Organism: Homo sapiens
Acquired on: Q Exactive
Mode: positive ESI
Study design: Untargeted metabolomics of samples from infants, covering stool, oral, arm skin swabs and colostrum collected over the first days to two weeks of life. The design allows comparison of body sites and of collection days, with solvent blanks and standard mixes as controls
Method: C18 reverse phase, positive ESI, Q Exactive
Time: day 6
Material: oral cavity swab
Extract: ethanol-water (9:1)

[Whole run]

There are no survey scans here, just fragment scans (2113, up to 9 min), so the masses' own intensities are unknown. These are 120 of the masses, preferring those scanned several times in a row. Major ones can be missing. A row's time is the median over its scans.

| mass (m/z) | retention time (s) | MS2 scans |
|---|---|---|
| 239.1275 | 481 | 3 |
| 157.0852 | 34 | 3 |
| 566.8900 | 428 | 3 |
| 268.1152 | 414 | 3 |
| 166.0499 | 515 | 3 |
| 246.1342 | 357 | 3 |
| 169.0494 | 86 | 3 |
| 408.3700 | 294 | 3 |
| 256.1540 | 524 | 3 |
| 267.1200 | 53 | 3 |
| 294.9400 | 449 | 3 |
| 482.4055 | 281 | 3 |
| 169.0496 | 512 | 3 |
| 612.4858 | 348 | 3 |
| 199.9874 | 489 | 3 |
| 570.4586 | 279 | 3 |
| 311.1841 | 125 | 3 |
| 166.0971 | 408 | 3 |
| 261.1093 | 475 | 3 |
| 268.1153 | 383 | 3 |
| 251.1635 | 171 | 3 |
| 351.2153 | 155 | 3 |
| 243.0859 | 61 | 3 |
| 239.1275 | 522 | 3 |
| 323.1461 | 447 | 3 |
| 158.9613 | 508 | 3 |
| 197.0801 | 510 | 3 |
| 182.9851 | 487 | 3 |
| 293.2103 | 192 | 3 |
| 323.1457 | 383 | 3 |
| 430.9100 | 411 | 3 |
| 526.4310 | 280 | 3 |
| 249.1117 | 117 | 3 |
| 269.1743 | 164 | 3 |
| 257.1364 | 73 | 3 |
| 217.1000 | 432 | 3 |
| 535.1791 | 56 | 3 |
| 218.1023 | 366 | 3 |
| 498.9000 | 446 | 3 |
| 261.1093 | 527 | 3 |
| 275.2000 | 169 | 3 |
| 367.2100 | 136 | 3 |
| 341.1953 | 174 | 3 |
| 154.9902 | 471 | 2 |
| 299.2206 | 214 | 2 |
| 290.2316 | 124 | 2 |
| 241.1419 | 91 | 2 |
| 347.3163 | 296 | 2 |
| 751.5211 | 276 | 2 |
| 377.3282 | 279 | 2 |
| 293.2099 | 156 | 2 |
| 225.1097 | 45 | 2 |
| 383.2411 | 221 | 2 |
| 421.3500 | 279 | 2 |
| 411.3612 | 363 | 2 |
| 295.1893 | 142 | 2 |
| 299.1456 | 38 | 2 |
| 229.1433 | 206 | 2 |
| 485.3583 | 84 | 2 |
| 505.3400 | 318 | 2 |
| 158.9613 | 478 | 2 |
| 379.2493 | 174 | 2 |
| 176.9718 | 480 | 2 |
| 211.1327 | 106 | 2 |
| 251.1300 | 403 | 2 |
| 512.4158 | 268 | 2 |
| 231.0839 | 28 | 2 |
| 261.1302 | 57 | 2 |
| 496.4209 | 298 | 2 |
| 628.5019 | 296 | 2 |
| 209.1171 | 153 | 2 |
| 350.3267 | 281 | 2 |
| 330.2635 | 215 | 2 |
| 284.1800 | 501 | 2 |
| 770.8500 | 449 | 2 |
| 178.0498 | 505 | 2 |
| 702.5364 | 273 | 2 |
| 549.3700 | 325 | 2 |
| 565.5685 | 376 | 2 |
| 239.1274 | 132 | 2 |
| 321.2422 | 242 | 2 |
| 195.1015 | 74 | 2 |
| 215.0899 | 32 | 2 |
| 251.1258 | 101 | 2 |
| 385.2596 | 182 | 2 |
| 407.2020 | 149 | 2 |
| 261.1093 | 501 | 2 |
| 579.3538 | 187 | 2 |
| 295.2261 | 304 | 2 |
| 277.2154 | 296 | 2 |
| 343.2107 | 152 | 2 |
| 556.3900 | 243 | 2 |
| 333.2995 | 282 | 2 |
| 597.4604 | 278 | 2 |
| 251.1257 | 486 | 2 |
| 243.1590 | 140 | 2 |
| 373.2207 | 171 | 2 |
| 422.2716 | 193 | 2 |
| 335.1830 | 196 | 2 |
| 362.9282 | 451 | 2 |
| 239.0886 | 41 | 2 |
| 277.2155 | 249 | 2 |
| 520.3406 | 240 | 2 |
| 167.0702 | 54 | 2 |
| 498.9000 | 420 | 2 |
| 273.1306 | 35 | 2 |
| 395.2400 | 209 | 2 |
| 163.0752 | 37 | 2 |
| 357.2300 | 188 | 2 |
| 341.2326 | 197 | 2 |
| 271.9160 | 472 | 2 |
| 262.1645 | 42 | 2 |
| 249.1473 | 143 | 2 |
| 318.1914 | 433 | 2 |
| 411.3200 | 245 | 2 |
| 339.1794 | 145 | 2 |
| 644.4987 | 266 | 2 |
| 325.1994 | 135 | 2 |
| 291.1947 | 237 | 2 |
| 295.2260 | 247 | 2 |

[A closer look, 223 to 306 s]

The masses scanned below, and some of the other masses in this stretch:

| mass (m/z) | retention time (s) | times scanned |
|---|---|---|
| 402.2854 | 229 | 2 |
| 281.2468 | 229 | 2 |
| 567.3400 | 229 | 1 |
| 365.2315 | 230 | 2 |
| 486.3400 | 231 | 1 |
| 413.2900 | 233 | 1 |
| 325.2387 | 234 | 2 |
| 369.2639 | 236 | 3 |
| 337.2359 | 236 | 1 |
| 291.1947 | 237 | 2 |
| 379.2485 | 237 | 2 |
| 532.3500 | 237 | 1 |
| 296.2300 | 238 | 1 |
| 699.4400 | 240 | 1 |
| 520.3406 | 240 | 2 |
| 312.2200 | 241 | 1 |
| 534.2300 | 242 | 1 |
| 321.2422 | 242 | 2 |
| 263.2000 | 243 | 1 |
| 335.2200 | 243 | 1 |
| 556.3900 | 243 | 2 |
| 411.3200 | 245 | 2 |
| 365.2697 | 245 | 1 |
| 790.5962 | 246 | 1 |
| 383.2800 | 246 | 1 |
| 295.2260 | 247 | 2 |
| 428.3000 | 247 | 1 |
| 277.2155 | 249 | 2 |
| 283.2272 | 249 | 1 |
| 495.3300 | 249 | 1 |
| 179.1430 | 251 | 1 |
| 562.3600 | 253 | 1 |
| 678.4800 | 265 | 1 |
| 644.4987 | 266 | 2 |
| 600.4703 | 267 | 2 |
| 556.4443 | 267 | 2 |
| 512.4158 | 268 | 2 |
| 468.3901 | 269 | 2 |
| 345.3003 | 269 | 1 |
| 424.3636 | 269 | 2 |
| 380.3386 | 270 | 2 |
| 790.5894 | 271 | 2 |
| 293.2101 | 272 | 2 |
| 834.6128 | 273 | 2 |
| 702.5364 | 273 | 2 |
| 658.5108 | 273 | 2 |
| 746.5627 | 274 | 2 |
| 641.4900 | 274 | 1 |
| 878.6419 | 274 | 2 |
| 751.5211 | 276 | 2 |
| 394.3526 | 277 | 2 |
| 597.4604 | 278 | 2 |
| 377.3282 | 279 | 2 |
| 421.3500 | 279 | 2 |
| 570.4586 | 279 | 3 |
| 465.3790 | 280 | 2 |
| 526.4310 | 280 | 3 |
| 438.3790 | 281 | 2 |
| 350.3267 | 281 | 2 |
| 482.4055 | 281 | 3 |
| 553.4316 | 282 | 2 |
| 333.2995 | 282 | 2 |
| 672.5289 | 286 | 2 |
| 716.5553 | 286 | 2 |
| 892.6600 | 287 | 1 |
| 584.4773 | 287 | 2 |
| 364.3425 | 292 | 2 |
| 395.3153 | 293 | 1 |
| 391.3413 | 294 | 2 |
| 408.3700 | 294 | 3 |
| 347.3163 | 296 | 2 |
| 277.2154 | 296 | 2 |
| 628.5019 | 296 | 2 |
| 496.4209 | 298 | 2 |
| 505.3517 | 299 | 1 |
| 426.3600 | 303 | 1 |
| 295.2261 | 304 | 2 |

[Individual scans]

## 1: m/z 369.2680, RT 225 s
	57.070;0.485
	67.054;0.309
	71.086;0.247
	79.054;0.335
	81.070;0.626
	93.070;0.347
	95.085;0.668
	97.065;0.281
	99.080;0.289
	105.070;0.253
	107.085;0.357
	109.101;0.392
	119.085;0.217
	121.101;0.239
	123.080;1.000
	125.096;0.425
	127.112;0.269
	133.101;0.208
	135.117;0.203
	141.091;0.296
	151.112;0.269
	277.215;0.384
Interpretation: By mass alone: 135.117 C10H15+, 119.085 C9H11+, 109.101 C8H13+, 107.085 C8H11+, 105.070 C8H9+, 95.085 C7H11+, 93.070 C7H9+, 81.070 C6H9+, 79.054 C6H7+, 71.086 C5H11+, 67.054 C5H7+, 57.070 C4H9+. Tentative formulas, best first: C19H37N4OS+, score 0.13. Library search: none.

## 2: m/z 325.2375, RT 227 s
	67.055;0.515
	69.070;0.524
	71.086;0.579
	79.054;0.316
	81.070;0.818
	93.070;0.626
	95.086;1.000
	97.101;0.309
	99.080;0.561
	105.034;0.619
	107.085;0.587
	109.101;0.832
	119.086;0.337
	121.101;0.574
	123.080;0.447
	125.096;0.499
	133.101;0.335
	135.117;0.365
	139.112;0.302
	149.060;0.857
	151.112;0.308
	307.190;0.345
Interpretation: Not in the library, but it fragments like FA 18:2 offset by +43.9898 = +CO2. Likely C19H32O4, observed as [M+H]+. The scaffold is a hypothesis.
Fragment ions: m/z 67.055 C5H7+; m/z 69.070 C5H9+; m/z 71.086 C5H11+; m/z 79.054 C6H7+; m/z 81.070 C6H9+; m/z 93.070 C7H9+; m/z 95.086 C7H11+; m/z 97.101 C7H13+; m/z 99.080 C6H11O+; m/z 107.085 C8H11+; m/z 109.101 C8H13+; m/z 119.086 C9H11+; m/z 135.117 C10H15+; m/z 149.060 C9H9O2+

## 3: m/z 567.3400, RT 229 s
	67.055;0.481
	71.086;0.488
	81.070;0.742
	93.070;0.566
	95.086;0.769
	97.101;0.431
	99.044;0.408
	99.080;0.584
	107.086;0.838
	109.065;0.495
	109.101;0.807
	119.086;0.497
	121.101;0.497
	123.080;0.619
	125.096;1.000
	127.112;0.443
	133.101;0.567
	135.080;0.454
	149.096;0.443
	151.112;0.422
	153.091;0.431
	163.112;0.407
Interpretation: By mass alone: 119.086 C9H11+, 109.101 C8H13+, 107.086 C8H11+, 97.101 C7H13+, 95.086 C7H11+, 93.070 C7H9+, 81.070 C6H9+, 71.086 C5H11+, 67.055 C5H7+. Tentative formulas, best first: C27H51O12+, score 0.15. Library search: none.

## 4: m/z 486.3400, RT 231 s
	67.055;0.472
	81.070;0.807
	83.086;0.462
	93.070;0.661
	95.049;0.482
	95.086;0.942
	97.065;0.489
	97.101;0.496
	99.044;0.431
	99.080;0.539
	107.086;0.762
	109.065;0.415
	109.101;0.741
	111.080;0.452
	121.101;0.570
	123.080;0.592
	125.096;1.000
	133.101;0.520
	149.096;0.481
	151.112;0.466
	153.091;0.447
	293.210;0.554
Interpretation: Formula only (level 4): C26H44O7, [M+NH4]+.
Fragment ions: m/z 67.055 C5H7+; m/z 81.070 C6H9+; m/z 83.086 C6H11+; m/z 93.070 C7H9+; m/z 95.049 C6H7O+; m/z 95.086 C7H11+; m/z 97.065 C6H9O+; m/z 97.101 C7H13+; m/z 99.044 C5H7O2+; m/z 99.080 C6H11O+; m/z 107.086 C8H11+; m/z 109.065 C7H9O+; m/z 109.101 C8H13+; m/z 111.080 C7H11O+; m/z 151.112 C10H15O+; m/z 153.091 C9H13O2+; m/z 293.210 C18H29O3+

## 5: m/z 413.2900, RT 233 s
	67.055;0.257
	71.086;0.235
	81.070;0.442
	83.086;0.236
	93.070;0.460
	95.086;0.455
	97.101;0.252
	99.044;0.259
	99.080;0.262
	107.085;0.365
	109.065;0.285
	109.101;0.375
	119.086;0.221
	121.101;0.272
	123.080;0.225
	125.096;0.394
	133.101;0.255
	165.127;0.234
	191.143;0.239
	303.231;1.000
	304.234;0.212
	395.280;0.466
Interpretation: C23H41O6+; most likely C23H40O6 as [M+H]+. No structure assigned. Confidence 0.72.
Fragment ions: m/z 67.055 C5H7+; m/z 71.086 C5H11+; m/z 81.070 C6H9+; m/z 83.086 C6H11+; m/z 93.070 C7H9+; m/z 95.086 C7H11+; m/z 97.101 C7H13+; m/z 99.044 C5H7O2+; m/z 99.080 C6H11O+; m/z 107.085 C8H11+; m/z 109.065 C7H9O+; m/z 109.101 C8H13+; m/z 119.086 C9H11+; m/z 165.127 C11H17O+; m/z 191.143 C13H19O+; m/z 303.231 C20H31O2+; m/z 395.280 C23H39O5+ (loss of H2O)

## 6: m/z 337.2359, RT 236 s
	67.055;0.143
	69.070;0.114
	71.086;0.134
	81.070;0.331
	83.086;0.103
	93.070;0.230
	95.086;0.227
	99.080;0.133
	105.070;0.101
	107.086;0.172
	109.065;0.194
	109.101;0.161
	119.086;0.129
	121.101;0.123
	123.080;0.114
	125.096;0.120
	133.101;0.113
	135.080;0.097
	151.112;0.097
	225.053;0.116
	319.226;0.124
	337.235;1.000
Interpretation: C20H33O4+; most likely C20H32O4 as [M+H]+. No structure assigned. Confidence 0.85.
Fragment ions: m/z 67.055 C5H7+; m/z 69.070 C5H9+; m/z 71.086 C5H11+; m/z 81.070 C6H9+; m/z 83.086 C6H11+; m/z 93.070 C7H9+; m/z 95.086 C7H11+; m/z 99.080 C6H11O+; m/z 105.070 C8H9+; m/z 107.086 C8H11+; m/z 109.065 C7H9O+; m/z 109.101 C8H13+; m/z 119.086 C9H11+; m/z 151.112 C10H15O+; m/z 319.226 C20H31O3+ (loss of H2O); m/z 337.235 C20H33O4+ (precursor)

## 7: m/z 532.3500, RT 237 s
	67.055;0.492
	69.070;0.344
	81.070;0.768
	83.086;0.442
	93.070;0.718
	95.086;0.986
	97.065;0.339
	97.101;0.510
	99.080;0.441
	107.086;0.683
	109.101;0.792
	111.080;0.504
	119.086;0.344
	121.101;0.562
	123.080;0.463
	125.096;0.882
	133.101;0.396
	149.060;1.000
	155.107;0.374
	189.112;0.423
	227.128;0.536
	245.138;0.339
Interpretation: By mass alone: 119.086 C9H11+, 109.101 C8H13+, 107.086 C8H11+, 97.101 C7H13+, 95.086 C7H11+, 93.070 C7H9+, 83.086 C6H11+, 81.070 C6H9+, 69.070 C5H9+, 67.055 C5H7+. Tentative formulas, best first: C27H50NO9+, score 0.17. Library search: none.

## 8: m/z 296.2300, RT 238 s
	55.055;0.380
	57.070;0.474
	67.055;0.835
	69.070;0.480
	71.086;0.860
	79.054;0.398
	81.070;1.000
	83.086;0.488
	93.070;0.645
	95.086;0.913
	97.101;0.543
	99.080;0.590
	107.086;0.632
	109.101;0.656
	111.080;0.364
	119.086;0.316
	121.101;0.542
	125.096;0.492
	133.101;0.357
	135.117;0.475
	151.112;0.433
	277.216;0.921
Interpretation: A weak lead: FA 18:3;O, C18H30O3, [M+H]+. The selected precursor is its M+1 isotope peak. Confidence 0.66.

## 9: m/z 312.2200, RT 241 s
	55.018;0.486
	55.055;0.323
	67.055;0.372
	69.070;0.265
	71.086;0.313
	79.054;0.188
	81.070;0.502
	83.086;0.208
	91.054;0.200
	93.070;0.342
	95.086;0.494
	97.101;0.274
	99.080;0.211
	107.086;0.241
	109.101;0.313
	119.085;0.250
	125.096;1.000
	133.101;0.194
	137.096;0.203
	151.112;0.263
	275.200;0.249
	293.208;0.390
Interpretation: By mass alone: 119.085 C9H11+, 109.101 C8H13+, 107.086 C8H11+, 97.101 C7H13+, 95.086 C7H11+, 93.070 C7H9+, 91.054 C7H7+, 83.086 C6H11+, 81.070 C6H9+, 79.054 C6H7+, 71.086 C5H11+, 69.070 C5H9+, 67.055 C5H7+, 55.055 C4H7+, 55.018 C3H3O+. Often a marker: 91.054 (benzyl or tropylium); isomers are possible. No formula scored well. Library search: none.

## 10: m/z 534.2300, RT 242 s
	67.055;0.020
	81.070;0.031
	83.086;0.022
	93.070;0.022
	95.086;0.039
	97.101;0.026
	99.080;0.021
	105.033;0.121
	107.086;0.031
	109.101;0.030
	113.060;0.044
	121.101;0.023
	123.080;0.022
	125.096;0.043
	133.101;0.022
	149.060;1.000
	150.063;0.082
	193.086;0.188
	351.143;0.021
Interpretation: C27H36NO10+; most likely C27H32O10 as [M+NH4]+. No structure assigned. Confidence 0.89. Likely class: Benzene and substituted derivatives.
Fragment ions: m/z 105.033 C7H5O+; m/z 113.060 C6H9O2+; m/z 149.060 C9H9O2+; m/z 193.086 C11H13O3+
Possible structures for C27H32O10 [M+NH4]+ (probability): O=C(CCCC(=O)OCCOCCOC(=O)c1ccccc1)OCCOCCOC(=O)c1ccccc1 (in silico), p=0.17; CC(CC(=O)OCCOCCOC(=O)c1ccccc1)C(=O)OCCOCCOC(=O)c1ccccc1 (in silico), p=0.03; other, p=0.80

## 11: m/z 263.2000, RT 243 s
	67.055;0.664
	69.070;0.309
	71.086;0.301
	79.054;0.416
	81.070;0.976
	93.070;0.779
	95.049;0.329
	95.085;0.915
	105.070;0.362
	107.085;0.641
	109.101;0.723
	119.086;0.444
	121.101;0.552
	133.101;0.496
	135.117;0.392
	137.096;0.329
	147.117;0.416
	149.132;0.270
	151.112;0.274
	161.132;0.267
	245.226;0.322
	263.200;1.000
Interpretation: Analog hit: FA 18:4 | [M+H]+ | delta -14.0157 | -CH2. Likely C17H26O2, observed as [M+H]+. Probably one CH2 fewer (demethylated form or lower homolog); the site is not known. Treat the relationship as a lead only.
Fragment ions: m/z 67.055 C5H7+; m/z 69.070 C5H9+; m/z 71.086 C5H11+; m/z 79.054 C6H7+; m/z 81.070 C6H9+; m/z 93.070 C7H9+; m/z 95.049 C6H7O+; m/z 95.085 C7H11+; m/z 105.070 C8H9+; m/z 107.085 C8H11+; m/z 109.101 C8H13+; m/z 119.086 C9H11+; m/z 135.117 C10H15+; m/z 137.096 C9H13O+; m/z 147.117 C11H15+; m/z 149.132 C11H17+; m/z 151.112 C10H15O+; m/z 161.132 C12H17+; m/z 263.200 C17H27O2+ (precursor)

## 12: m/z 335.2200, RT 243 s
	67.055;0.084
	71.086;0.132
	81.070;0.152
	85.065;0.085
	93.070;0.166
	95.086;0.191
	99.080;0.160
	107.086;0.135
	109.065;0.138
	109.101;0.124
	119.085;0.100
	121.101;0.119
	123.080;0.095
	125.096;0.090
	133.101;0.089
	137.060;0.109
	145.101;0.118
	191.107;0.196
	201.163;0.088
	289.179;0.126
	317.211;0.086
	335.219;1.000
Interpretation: Composition C20H31O4+; not identified further. Confidence 0.97.
Fragment ions: m/z 67.055 C5H7+; m/z 71.086 C5H11+; m/z 81.070 C6H9+; m/z 85.065 C5H9O+; m/z 93.070 C7H9+; m/z 95.086 C7H11+; m/z 99.080 C6H11O+; m/z 107.086 C8H11+; m/z 109.065 C7H9O+; m/z 109.101 C8H13+; m/z 119.085 C9H11+; m/z 137.060 C8H9O2+; m/z 145.101 C11H13+; m/z 191.107 C12H15O2+; m/z 201.163 C15H21+; m/z 289.179 C18H25O3+ (loss of C2H6O); m/z 317.211 C20H29O3+ (loss of H2O); m/z 335.219 C20H31O4+ (precursor)

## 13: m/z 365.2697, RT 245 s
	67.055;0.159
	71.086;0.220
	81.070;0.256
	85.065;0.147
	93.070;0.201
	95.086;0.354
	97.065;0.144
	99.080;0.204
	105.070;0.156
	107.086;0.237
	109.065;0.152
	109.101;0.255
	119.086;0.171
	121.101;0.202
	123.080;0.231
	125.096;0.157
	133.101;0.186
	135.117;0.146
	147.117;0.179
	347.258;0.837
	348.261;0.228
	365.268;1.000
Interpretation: Composition C22H37O4+; not identified further. Confidence 0.97.
Fragment ions: m/z 67.055 C5H7+; m/z 71.086 C5H11+; m/z 81.070 C6H9+; m/z 85.065 C5H9O+; m/z 93.070 C7H9+; m/z 95.086 C7H11+; m/z 97.065 C6H9O+; m/z 99.080 C6H11O+; m/z 105.070 C8H9+; m/z 107.086 C8H11+; m/z 109.065 C7H9O+; m/z 109.101 C8H13+; m/z 119.086 C9H11+; m/z 135.117 C10H15+; m/z 147.117 C11H15+; m/z 347.258 C22H35O3+ (loss of H2O); m/z 365.268 C22H37O4+ (precursor)

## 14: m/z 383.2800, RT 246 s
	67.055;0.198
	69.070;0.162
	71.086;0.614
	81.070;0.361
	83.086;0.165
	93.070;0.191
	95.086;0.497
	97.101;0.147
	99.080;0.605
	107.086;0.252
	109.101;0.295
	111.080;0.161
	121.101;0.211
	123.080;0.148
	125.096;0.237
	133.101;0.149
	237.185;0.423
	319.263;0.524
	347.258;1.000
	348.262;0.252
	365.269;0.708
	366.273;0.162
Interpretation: Tentative composition C22H39O5+. Confidence 0.78.
Fragment ions: m/z 67.055 C5H7+; m/z 69.070 C5H9+; m/z 71.086 C5H11+; m/z 81.070 C6H9+; m/z 83.086 C6H11+; m/z 93.070 C7H9+; m/z 95.086 C7H11+; m/z 97.101 C7H13+; m/z 99.080 C6H11O+; m/z 107.086 C8H11+; m/z 109.101 C8H13+; m/z 111.080 C7H11O+; m/z 237.185 C15H25O2+; m/z 319.263 C21H35O2+ (loss of CH2O2 + H2O); m/z 347.258 C22H35O3+ (loss of 2 H2O); m/z 365.269 C22H37O4+ (loss of H2O)

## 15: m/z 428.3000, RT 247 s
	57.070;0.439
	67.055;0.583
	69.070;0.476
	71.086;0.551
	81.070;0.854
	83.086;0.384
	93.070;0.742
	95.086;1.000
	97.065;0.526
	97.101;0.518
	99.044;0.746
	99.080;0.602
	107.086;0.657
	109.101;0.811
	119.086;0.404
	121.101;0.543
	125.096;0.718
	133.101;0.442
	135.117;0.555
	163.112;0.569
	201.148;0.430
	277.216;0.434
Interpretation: Composition C23H42NO6+; not identified further. Confidence 0.96.
Fragment ions: m/z 57.070 C4H9+; m/z 67.055 C5H7+; m/z 69.070 C5H9+; m/z 71.086 C5H11+; m/z 81.070 C6H9+; m/z 83.086 C6H11+; m/z 93.070 C7H9+; m/z 95.086 C7H11+; m/z 97.065 C6H9O+; m/z 97.101 C7H13+; m/z 99.044 C5H7O2+; m/z 99.080 C6H11O+; m/z 107.086 C8H11+; m/z 109.101 C8H13+; m/z 119.086 C9H11+; m/z 135.117 C10H15+; m/z 163.112 C11H15O+; m/z 201.148 C11H21O3+; m/z 277.216 C18H29O2+

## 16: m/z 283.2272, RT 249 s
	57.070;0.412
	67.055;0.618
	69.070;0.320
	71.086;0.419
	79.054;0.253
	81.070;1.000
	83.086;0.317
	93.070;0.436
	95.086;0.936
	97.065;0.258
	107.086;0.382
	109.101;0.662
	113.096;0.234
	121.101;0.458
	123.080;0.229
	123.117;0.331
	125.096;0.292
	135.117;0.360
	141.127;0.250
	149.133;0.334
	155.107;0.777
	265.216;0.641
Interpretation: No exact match. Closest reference: FA 16:1 ([M+H-H2O]+ 237.2213), shifted by +46.0055 (+CH2O2). Ion formula C17H31O3+. The formula is firmer than the structure.
Fragment ions: m/z 57.070 C4H9+; m/z 67.055 C5H7+; m/z 69.070 C5H9+; m/z 71.086 C5H11+; m/z 79.054 C6H7+; m/z 81.070 C6H9+; m/z 83.086 C6H11+; m/z 93.070 C7H9+; m/z 95.086 C7H11+; m/z 97.065 C6H9O+; m/z 107.086 C8H11+; m/z 109.101 C8H13+; m/z 113.096 C7H13O+; m/z 123.117 C9H15+; m/z 135.117 C10H15+; m/z 149.133 C11H17+; m/z 155.107 C9H15O2+; m/z 265.216 C17H29O2+ (loss of H2O)

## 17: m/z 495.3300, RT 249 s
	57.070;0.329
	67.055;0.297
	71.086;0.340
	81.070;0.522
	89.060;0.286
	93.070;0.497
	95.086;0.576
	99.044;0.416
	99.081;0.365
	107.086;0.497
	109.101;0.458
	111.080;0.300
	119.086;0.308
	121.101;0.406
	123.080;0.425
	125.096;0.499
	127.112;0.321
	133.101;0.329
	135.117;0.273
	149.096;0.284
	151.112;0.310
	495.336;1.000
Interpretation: Tentative composition C28H47O7+. Confidence 0.81.
Fragment ions: m/z 57.070 C4H9+; m/z 67.055 C5H7+; m/z 71.086 C5H11+; m/z 81.070 C6H9+; m/z 93.070 C7H9+; m/z 95.086 C7H11+; m/z 99.044 C5H7O2+; m/z 99.081 C6H11O+; m/z 107.086 C8H11+; m/z 109.101 C8H13+; m/z 111.080 C7H11O+; m/z 119.086 C9H11+; m/z 127.112 C8H15O+; m/z 135.117 C10H15+; m/z 151.112 C10H15O+; m/z 495.336 C28H47O7+ (precursor)

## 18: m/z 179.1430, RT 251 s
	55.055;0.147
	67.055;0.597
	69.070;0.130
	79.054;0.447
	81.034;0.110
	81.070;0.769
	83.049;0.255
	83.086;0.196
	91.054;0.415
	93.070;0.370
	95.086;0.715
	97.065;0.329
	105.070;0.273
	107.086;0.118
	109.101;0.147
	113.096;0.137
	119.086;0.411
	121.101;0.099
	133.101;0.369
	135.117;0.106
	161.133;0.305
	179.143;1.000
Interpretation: Composition C12H19O+; not identified further. Confidence 1.00.
Fragment ions: m/z 55.055 C4H7+; m/z 67.055 C5H7+; m/z 69.070 C5H9+; m/z 79.054 C6H7+; m/z 81.034 C5H5O+ (loss of C7H14); m/z 81.070 C6H9+ (loss of C6H10O); m/z 83.049 C5H7O+ (loss of C7H12); m/z 83.086 C6H11+ (loss of C6H8O); m/z 91.054 C7H7+ (loss of C5H12O); m/z 93.070 C7H9+ (loss of C5H10O); m/z 95.086 C7H11+ (loss of C5H8O); m/z 97.065 C6H9O+ (loss of C6H10); m/z 105.070 C8H9+ (loss of C4H10O); m/z 107.086 C8H11+ (loss of C4H8O); m/z 109.101 C8H13+ (loss of C4H6O); m/z 113.096 C7H13O+ (loss of C5H6); m/z 119.086 C9H11+ (loss of C3H8O); m/z 135.117 C10H15+ (loss of C2H4O); m/z 161.133 C12H17+ (loss of H2O); m/z 179.143 C12H19O+ (precursor)

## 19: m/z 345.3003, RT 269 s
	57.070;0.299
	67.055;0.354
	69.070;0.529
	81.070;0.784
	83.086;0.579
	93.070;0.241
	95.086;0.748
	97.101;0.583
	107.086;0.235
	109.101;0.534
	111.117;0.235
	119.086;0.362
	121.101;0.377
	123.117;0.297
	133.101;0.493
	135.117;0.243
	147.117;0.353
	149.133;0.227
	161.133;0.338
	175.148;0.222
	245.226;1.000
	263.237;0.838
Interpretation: C20H41O4+; most likely C20H40O4 as [M+H]+. No structure assigned. Confidence 0.99. Likely class: Fatty Acyls.
Fragment ions: m/z 57.070 C4H9+; m/z 67.055 C5H7+; m/z 69.070 C5H9+; m/z 81.070 C6H9+; m/z 83.086 C6H11+; m/z 93.070 C7H9+; m/z 95.086 C7H11+; m/z 97.101 C7H13+; m/z 107.086 C8H11+; m/z 109.101 C8H13+; m/z 111.117 C8H15+; m/z 119.086 C9H11+; m/z 123.117 C9H15+; m/z 135.117 C10H15+; m/z 147.117 C11H15+; m/z 149.133 C11H17+; m/z 161.133 C12H17+; m/z 175.148 C13H19+; m/z 245.226 C18H29+; m/z 263.237 C18H31O+
Possible structures for C20H40O4 [M+H]+ (probability): ethyl 10,18-dihydroxyoctadecanoate, CCOC(=O)CCCCCCCCC(O)CCCCCCCCO, p=0.09; ethyl 9,18-dihydroxyoctadecanoate, CCOC(=O)CCCCCCCC(O)CCCCCCCCCO, p=0.07; other, p=0.84

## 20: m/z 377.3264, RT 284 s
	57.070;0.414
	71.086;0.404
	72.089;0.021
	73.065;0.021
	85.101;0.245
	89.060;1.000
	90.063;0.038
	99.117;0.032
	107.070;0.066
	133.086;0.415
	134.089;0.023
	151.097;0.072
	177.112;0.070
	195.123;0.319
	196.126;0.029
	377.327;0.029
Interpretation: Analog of 3,6,9,12-Tetraoxatetracosan-1-ol (CCCCCCCCCCCCOCCOCCOCCOCCO); mass difference +14.0157, +CH2. That gives C21H44O5 ([M+H]+). Most simply one more CH2 (methylated form or homolog), position undetermined. The formula is firmer than the structure.
Fragment ions: m/z 57.070 C4H9+; m/z 71.086 C5H11+; m/z 73.065 C4H9O+; m/z 85.101 C6H13+; m/z 99.117 C7H15+; m/z 107.070 C4H11O3+; m/z 151.097 C6H15O4+; m/z 195.123 C8H19O5+; m/z 377.327 C21H45O5+ (precursor)

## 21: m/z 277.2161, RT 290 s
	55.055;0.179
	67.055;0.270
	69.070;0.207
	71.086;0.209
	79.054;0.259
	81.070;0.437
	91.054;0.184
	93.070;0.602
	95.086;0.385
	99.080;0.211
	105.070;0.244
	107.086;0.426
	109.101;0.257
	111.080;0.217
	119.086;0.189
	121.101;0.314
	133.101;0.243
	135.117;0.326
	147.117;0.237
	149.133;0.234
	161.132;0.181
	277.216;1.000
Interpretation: Composition C18H29O2+; not identified further. Confidence 1.00.
Fragment ions: m/z 55.055 C4H7+; m/z 67.055 C5H7+; m/z 69.070 C5H9+; m/z 71.086 C5H11+; m/z 79.054 C6H7+; m/z 81.070 C6H9+; m/z 91.054 C7H7+; m/z 93.070 C7H9+; m/z 95.086 C7H11+; m/z 99.080 C6H11O+; m/z 105.070 C8H9+; m/z 107.086 C8H11+; m/z 109.101 C8H13+; m/z 111.080 C7H11O+; m/z 119.086 C9H11+; m/z 135.117 C10H15+; m/z 147.117 C11H15+; m/z 149.133 C11H17+; m/z 161.132 C12H17+; m/z 277.216 C18H29O2+ (precursor)

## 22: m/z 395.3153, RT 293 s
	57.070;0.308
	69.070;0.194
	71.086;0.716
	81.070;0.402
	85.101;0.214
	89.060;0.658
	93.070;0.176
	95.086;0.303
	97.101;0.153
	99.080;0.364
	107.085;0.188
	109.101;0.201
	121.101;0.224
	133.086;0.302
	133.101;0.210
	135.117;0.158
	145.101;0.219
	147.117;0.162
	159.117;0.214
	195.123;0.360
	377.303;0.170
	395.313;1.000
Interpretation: C24H43O4+; most likely C24H42O4 as [M+H]+. No structure assigned. Confidence 0.79.
Fragment ions: m/z 57.070 C4H9+; m/z 69.070 C5H9+; m/z 71.086 C5H11+; m/z 81.070 C6H9+; m/z 85.101 C6H13+; m/z 93.070 C7H9+; m/z 95.086 C7H11+; m/z 97.101 C7H13+; m/z 99.080 C6H11O+; m/z 107.085 C8H11+; m/z 109.101 C8H13+; m/z 135.117 C10H15+; m/z 145.101 C11H13+; m/z 147.117 C11H15+; m/z 159.117 C12H15+; m/z 377.303 C24H41O3+ (loss of H2O); m/z 395.313 C24H43O4+ (precursor)

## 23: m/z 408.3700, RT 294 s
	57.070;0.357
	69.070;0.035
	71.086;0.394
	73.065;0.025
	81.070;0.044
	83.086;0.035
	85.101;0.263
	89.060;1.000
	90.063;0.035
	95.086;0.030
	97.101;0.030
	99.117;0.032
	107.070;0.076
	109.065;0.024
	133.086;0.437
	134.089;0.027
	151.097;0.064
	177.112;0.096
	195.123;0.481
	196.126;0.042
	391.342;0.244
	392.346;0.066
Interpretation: Tentatively 2-[2-[2-(2-tetradecoxyethoxy)ethoxy]ethoxy]ethanol, CCCCCCCCCCCCCCOCCOCCOCCOCCO or a related isomer (C22H46O5, [M+NH4]+). Confidence 0.69. Likely class: Organooxygen compounds.
Fragment ions: m/z 57.070 C4H9+; m/z 71.086 C5H11+; m/z 81.070 C6H9+; m/z 85.101 C6H13+; m/z 107.070 C4H11O3+; m/z 151.097 C6H15O4+; m/z 195.123 C8H19O5+; m/z 391.342 C22H47O5+ (loss of NH3)

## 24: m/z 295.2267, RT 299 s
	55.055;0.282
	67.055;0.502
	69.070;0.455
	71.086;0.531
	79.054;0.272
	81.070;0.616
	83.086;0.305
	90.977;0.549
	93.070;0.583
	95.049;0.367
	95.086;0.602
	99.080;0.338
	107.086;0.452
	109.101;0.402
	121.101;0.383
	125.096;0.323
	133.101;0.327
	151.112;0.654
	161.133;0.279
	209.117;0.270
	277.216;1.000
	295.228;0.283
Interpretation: Composition C18H31O3+; not identified further. Confidence 1.00. Likely class: Fatty Acyls.
Fragment ions: m/z 55.055 C4H7+; m/z 67.055 C5H7+; m/z 69.070 C5H9+; m/z 71.086 C5H11+; m/z 79.054 C6H7+; m/z 81.070 C6H9+; m/z 83.086 C6H11+; m/z 93.070 C7H9+; m/z 95.049 C6H7O+; m/z 95.086 C7H11+; m/z 99.080 C6H11O+; m/z 107.086 C8H11+; m/z 109.101 C8H13+; m/z 151.112 C10H15O+; m/z 161.133 C12H17+; m/z 209.117 C12H17O3+ (loss of C6H14); m/z 277.216 C18H29O2+ (loss of H2O); m/z 295.228 C18H31O3+ (precursor)

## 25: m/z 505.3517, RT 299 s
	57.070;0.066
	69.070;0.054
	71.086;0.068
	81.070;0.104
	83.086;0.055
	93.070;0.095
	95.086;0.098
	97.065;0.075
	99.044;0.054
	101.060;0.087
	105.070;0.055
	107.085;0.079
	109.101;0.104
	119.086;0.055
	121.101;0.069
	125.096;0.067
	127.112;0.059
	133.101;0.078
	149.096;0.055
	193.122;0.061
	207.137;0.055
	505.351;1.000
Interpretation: Tentative composition C30H49O6+. Confidence 0.84.
Fragment ions: m/z 57.070 C4H9+; m/z 69.070 C5H9+; m/z 71.086 C5H11+; m/z 81.070 C6H9+; m/z 83.086 C6H11+; m/z 93.070 C7H9+; m/z 95.086 C7H11+; m/z 97.065 C6H9O+; m/z 99.044 C5H7O2+; m/z 101.060 C5H9O2+; m/z 105.070 C8H9+; m/z 107.085 C8H11+; m/z 109.101 C8H13+; m/z 119.086 C9H11+; m/z 127.112 C8H15O+; m/z 193.122 C12H17O2+; m/z 207.137 C13H19O2+; m/z 505.351 C30H49O6+ (precursor)

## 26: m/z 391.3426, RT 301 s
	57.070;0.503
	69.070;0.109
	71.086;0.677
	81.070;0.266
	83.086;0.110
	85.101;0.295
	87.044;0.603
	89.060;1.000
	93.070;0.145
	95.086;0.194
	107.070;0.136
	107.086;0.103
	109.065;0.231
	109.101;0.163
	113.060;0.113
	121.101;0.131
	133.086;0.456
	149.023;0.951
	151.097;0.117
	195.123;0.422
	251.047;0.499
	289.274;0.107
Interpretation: Comes out with scan 23, and together they fit one molecule, C22H46O5, as [M+NH4]+ there and [M+H]+ here. That would make the ion C22H47O5+.
Fragment ions: m/z 57.070 C4H9+; m/z 69.070 C5H9+; m/z 71.086 C5H11+; m/z 81.070 C6H9+; m/z 83.086 C6H11+; m/z 85.101 C6H13+; m/z 87.044 C4H7O2+; m/z 93.070 C7H9+; m/z 95.086 C7H11+; m/z 107.070 C4H11O3+; m/z 107.086 C8H11+; m/z 109.065 C7H9O+; m/z 109.101 C8H13+; m/z 113.060 C6H9O2+; m/z 151.097 C6H15O4+; m/z 195.123 C8H19O5+; m/z 289.274 C17H37O3+
Possible structures for C22H46O5 [M+H]+ (probability): 2-[2-[2-(2-tetradecoxyethoxy)ethoxy]ethoxy]ethanol, CCCCCCCCCCCCCCOCCOCCOCCOCCO, p=0.46; other, p=0.54

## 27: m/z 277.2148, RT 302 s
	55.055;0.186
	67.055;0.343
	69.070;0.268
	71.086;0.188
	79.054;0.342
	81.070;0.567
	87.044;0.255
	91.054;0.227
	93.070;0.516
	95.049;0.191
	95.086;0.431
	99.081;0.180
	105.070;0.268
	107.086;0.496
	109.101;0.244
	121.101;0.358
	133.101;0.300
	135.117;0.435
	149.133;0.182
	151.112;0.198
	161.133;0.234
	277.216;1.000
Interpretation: Composition C18H29O2+; not identified further. Confidence 1.00.
Fragment ions: m/z 55.055 C4H7+; m/z 67.055 C5H7+; m/z 69.070 C5H9+; m/z 71.086 C5H11+; m/z 79.054 C6H7+; m/z 81.070 C6H9+; m/z 87.044 C4H7O2+; m/z 91.054 C7H7+; m/z 93.070 C7H9+; m/z 95.049 C6H7O+; m/z 95.086 C7H11+; m/z 99.081 C6H11O+; m/z 105.070 C8H9+; m/z 107.086 C8H11+; m/z 109.101 C8H13+; m/z 135.117 C10H15+; m/z 149.133 C11H17+; m/z 151.112 C10H15O+; m/z 161.133 C12H17+; m/z 277.216 C18H29O2+ (precursor)

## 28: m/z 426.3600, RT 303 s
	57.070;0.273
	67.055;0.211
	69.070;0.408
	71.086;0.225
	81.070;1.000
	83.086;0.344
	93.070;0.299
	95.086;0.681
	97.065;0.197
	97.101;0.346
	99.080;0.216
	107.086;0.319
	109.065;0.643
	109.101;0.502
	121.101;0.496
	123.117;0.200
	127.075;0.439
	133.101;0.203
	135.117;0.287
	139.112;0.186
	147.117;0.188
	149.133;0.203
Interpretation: C25H48NO4+; most likely C25H44O4 as [M+NH4]+. No structure assigned. Confidence 0.90.
Fragment ions: m/z 57.070 C4H9+; m/z 67.055 C5H7+; m/z 69.070 C5H9+; m/z 71.086 C5H11+; m/z 81.070 C6H9+; m/z 83.086 C6H11+; m/z 93.070 C7H9+; m/z 95.086 C7H11+; m/z 97.065 C6H9O+; m/z 97.101 C7H13+; m/z 99.080 C6H11O+; m/z 107.086 C8H11+; m/z 109.065 C7H9O+; m/z 109.101 C8H13+; m/z 123.117 C9H15+; m/z 127.075 C7H11O2+; m/z 135.117 C10H15+; m/z 139.112 C9H15O+; m/z 147.117 C11H15+; m/z 149.133 C11H17+

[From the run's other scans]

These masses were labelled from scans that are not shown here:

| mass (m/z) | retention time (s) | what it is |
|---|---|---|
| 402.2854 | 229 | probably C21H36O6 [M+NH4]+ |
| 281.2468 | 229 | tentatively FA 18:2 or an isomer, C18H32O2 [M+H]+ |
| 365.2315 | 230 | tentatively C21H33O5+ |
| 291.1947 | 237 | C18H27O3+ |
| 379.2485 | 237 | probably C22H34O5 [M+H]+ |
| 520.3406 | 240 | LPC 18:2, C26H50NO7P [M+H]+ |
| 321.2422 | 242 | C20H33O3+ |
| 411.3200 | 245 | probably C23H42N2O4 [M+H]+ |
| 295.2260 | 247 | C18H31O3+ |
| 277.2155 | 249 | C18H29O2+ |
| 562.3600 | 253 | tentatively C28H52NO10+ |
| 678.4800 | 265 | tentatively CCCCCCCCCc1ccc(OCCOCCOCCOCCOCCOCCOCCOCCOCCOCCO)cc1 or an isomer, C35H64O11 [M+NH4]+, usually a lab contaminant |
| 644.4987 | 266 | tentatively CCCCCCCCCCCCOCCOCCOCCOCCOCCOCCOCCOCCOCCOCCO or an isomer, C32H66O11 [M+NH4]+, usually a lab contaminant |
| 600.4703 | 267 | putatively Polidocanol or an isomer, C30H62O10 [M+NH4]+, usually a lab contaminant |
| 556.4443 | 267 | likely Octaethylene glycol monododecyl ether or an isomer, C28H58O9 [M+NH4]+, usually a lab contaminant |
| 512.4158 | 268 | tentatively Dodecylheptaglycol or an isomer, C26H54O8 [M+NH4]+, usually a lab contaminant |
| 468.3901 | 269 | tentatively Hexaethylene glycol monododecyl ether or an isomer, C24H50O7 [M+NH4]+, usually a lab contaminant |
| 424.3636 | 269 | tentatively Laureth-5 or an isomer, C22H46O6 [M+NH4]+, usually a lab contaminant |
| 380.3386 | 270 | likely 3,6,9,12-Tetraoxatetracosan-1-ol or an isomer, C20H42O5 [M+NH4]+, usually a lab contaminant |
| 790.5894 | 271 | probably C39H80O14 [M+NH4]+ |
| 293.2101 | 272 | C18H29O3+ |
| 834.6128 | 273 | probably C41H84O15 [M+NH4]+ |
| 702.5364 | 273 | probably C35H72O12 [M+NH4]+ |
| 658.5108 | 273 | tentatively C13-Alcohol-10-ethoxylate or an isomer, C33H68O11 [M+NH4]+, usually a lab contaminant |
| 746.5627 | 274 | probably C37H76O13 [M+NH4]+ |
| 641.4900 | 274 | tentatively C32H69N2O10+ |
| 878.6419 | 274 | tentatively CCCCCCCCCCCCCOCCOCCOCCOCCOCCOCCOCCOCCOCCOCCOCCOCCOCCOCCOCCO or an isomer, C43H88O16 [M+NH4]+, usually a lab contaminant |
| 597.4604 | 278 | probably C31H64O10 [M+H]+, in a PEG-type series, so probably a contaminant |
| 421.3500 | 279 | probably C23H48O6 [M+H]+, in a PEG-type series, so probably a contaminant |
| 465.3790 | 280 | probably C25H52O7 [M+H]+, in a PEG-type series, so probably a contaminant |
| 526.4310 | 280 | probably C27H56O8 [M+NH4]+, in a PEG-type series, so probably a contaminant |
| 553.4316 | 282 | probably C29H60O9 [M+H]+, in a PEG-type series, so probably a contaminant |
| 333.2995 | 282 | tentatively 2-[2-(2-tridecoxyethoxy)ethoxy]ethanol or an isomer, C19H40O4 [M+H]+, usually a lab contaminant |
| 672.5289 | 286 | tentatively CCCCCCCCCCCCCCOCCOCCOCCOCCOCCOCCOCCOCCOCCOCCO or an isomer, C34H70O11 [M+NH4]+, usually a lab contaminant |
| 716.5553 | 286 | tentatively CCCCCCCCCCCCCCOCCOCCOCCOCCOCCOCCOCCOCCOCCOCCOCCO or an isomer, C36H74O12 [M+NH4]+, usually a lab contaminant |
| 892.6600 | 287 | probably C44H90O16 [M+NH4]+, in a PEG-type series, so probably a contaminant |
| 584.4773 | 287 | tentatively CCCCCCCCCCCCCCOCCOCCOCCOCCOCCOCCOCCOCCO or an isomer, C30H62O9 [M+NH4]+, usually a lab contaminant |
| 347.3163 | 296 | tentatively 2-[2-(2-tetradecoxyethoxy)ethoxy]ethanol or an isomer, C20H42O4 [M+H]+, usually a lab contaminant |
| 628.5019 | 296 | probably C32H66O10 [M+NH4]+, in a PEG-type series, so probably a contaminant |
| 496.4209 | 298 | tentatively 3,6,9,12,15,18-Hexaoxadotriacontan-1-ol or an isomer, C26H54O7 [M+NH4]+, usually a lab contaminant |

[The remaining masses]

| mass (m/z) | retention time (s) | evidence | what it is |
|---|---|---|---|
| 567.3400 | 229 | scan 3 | unlabelled |
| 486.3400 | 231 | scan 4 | probably C26H44O7 [M+NH4]+ |
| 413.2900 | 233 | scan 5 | probably C23H40O6 [M+H]+ |
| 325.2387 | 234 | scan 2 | probably C19H32O4 [M+H]+ |
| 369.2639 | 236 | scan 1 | unlabelled |
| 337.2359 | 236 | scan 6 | probably C20H32O4 [M+H]+ |
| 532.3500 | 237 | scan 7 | unlabelled |
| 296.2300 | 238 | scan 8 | perhaps an isotope peak of C18H31O3+ |
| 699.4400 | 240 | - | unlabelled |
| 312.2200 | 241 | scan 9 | unlabelled |
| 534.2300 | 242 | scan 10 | probably C27H32O10 [M+NH4]+ |
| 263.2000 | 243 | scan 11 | probably C17H26O2 [M+H]+ |
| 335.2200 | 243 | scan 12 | C20H31O4+ |
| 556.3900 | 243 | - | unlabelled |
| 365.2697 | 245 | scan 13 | C22H37O4+ |
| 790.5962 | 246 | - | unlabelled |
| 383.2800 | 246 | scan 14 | tentatively C22H39O5+ |
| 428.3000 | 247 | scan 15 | C23H42NO6+ |
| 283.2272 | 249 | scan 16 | C17H31O3+ |
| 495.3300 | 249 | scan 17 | tentatively C28H47O7+ |
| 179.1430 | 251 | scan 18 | C12H19O+ |
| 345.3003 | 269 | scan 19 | probably C20H40O4 [M+H]+ |
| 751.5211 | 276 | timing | probably [M+Na]+ of the molecule that gives 746.5627 (C37H76O13) |
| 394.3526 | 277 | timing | probably [M+NH4]+ of the molecule that gives 377.3282 (C21H44O5) |
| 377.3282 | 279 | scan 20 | probably C21H44O5 [M+H]+ |
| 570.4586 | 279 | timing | probably [M+NH4]+ of the molecule that gives 553.4316 (C29H60O9), in a PEG-type series, so probably a contaminant |
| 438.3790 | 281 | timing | probably [M+NH4]+ of the molecule that gives 421.3500 (C23H48O6), in a PEG-type series, so probably a contaminant |
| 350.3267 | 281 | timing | probably [M+NH4]+ of the molecule that gives 333.2995 (tentatively 2-[2-(2-tridecoxyethoxy)ethoxy]ethanol or an isomer), usually a lab contaminant |
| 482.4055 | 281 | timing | probably [M+NH4]+ of the molecule that gives 465.3790 (C25H52O7), in a PEG-type series, so probably a contaminant |
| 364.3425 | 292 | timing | probably [M+NH4]+ of the molecule that gives 347.3163 (tentatively 2-[2-(2-tetradecoxyethoxy)ethoxy]ethanol or an isomer), usually a lab contaminant |
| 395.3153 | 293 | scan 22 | probably C24H42O4 [M+H]+ |
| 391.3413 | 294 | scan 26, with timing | probably [M+H]+ of the molecule that gives 408.3700 (C22H46O5), usually a lab contaminant |
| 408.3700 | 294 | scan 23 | tentatively 2-[2-[2-(2-tetradecoxyethoxy)ethoxy]ethoxy]ethanol or an isomer, C22H46O5 [M+NH4]+, usually a lab contaminant |
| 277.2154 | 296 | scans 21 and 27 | C18H29O2+ |
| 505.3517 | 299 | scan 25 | tentatively C30H49O6+ |
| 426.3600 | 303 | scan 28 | probably C25H44O4 [M+NH4]+ |
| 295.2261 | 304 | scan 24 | C18H31O3+ |

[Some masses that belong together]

- At 274 s, 2 masses probably come from one molecule, C37H76O13: 746.5627 [M+NH4]+ and 751.5211 [M+Na]+.
- At 279 s, 2 masses probably come from one molecule, C21H44O5: 377.3282 [M+H]+ and 394.3526 [M+NH4]+.
- At 279 s, 2 masses probably come from one molecule, C23H48O6, in a PEG-type series, so probably a contaminant: 421.3500 [M+H]+ and 438.3790 [M+NH4]+.
- At 280 s, 2 masses probably come from one molecule, C25H52O7, in a PEG-type series, so probably a contaminant: 465.3790 [M+H]+ and 482.4055 [M+NH4]+.
- At 282 s, 2 masses probably come from one molecule, C29H60O9, in a PEG-type series, so probably a contaminant: 553.4316 [M+H]+ and 570.4586 [M+NH4]+.
- At 282 s, 2 masses probably come from one molecule, tentatively 2-[2-(2-tridecoxyethoxy)ethoxy]ethanol or an isomer (C19H40O4), usually a lab contaminant: 333.2995 [M+H]+ and 350.3267 [M+NH4]+.
- At 294 s, 2 masses probably come from one molecule, tentatively 2-[2-[2-(2-tetradecoxyethoxy)ethoxy]ethoxy]ethanol or an isomer (C22H46O5), usually a lab contaminant: 408.3700 [M+NH4]+ and 391.3413 [M+H]+.
- At 296 s, 2 masses probably come from one molecule, tentatively 2-[2-(2-tetradecoxyethoxy)ethoxy]ethanol or an isomer (C20H42O4), usually a lab contaminant: 347.3163 [M+H]+ and 364.3425 [M+NH4]+.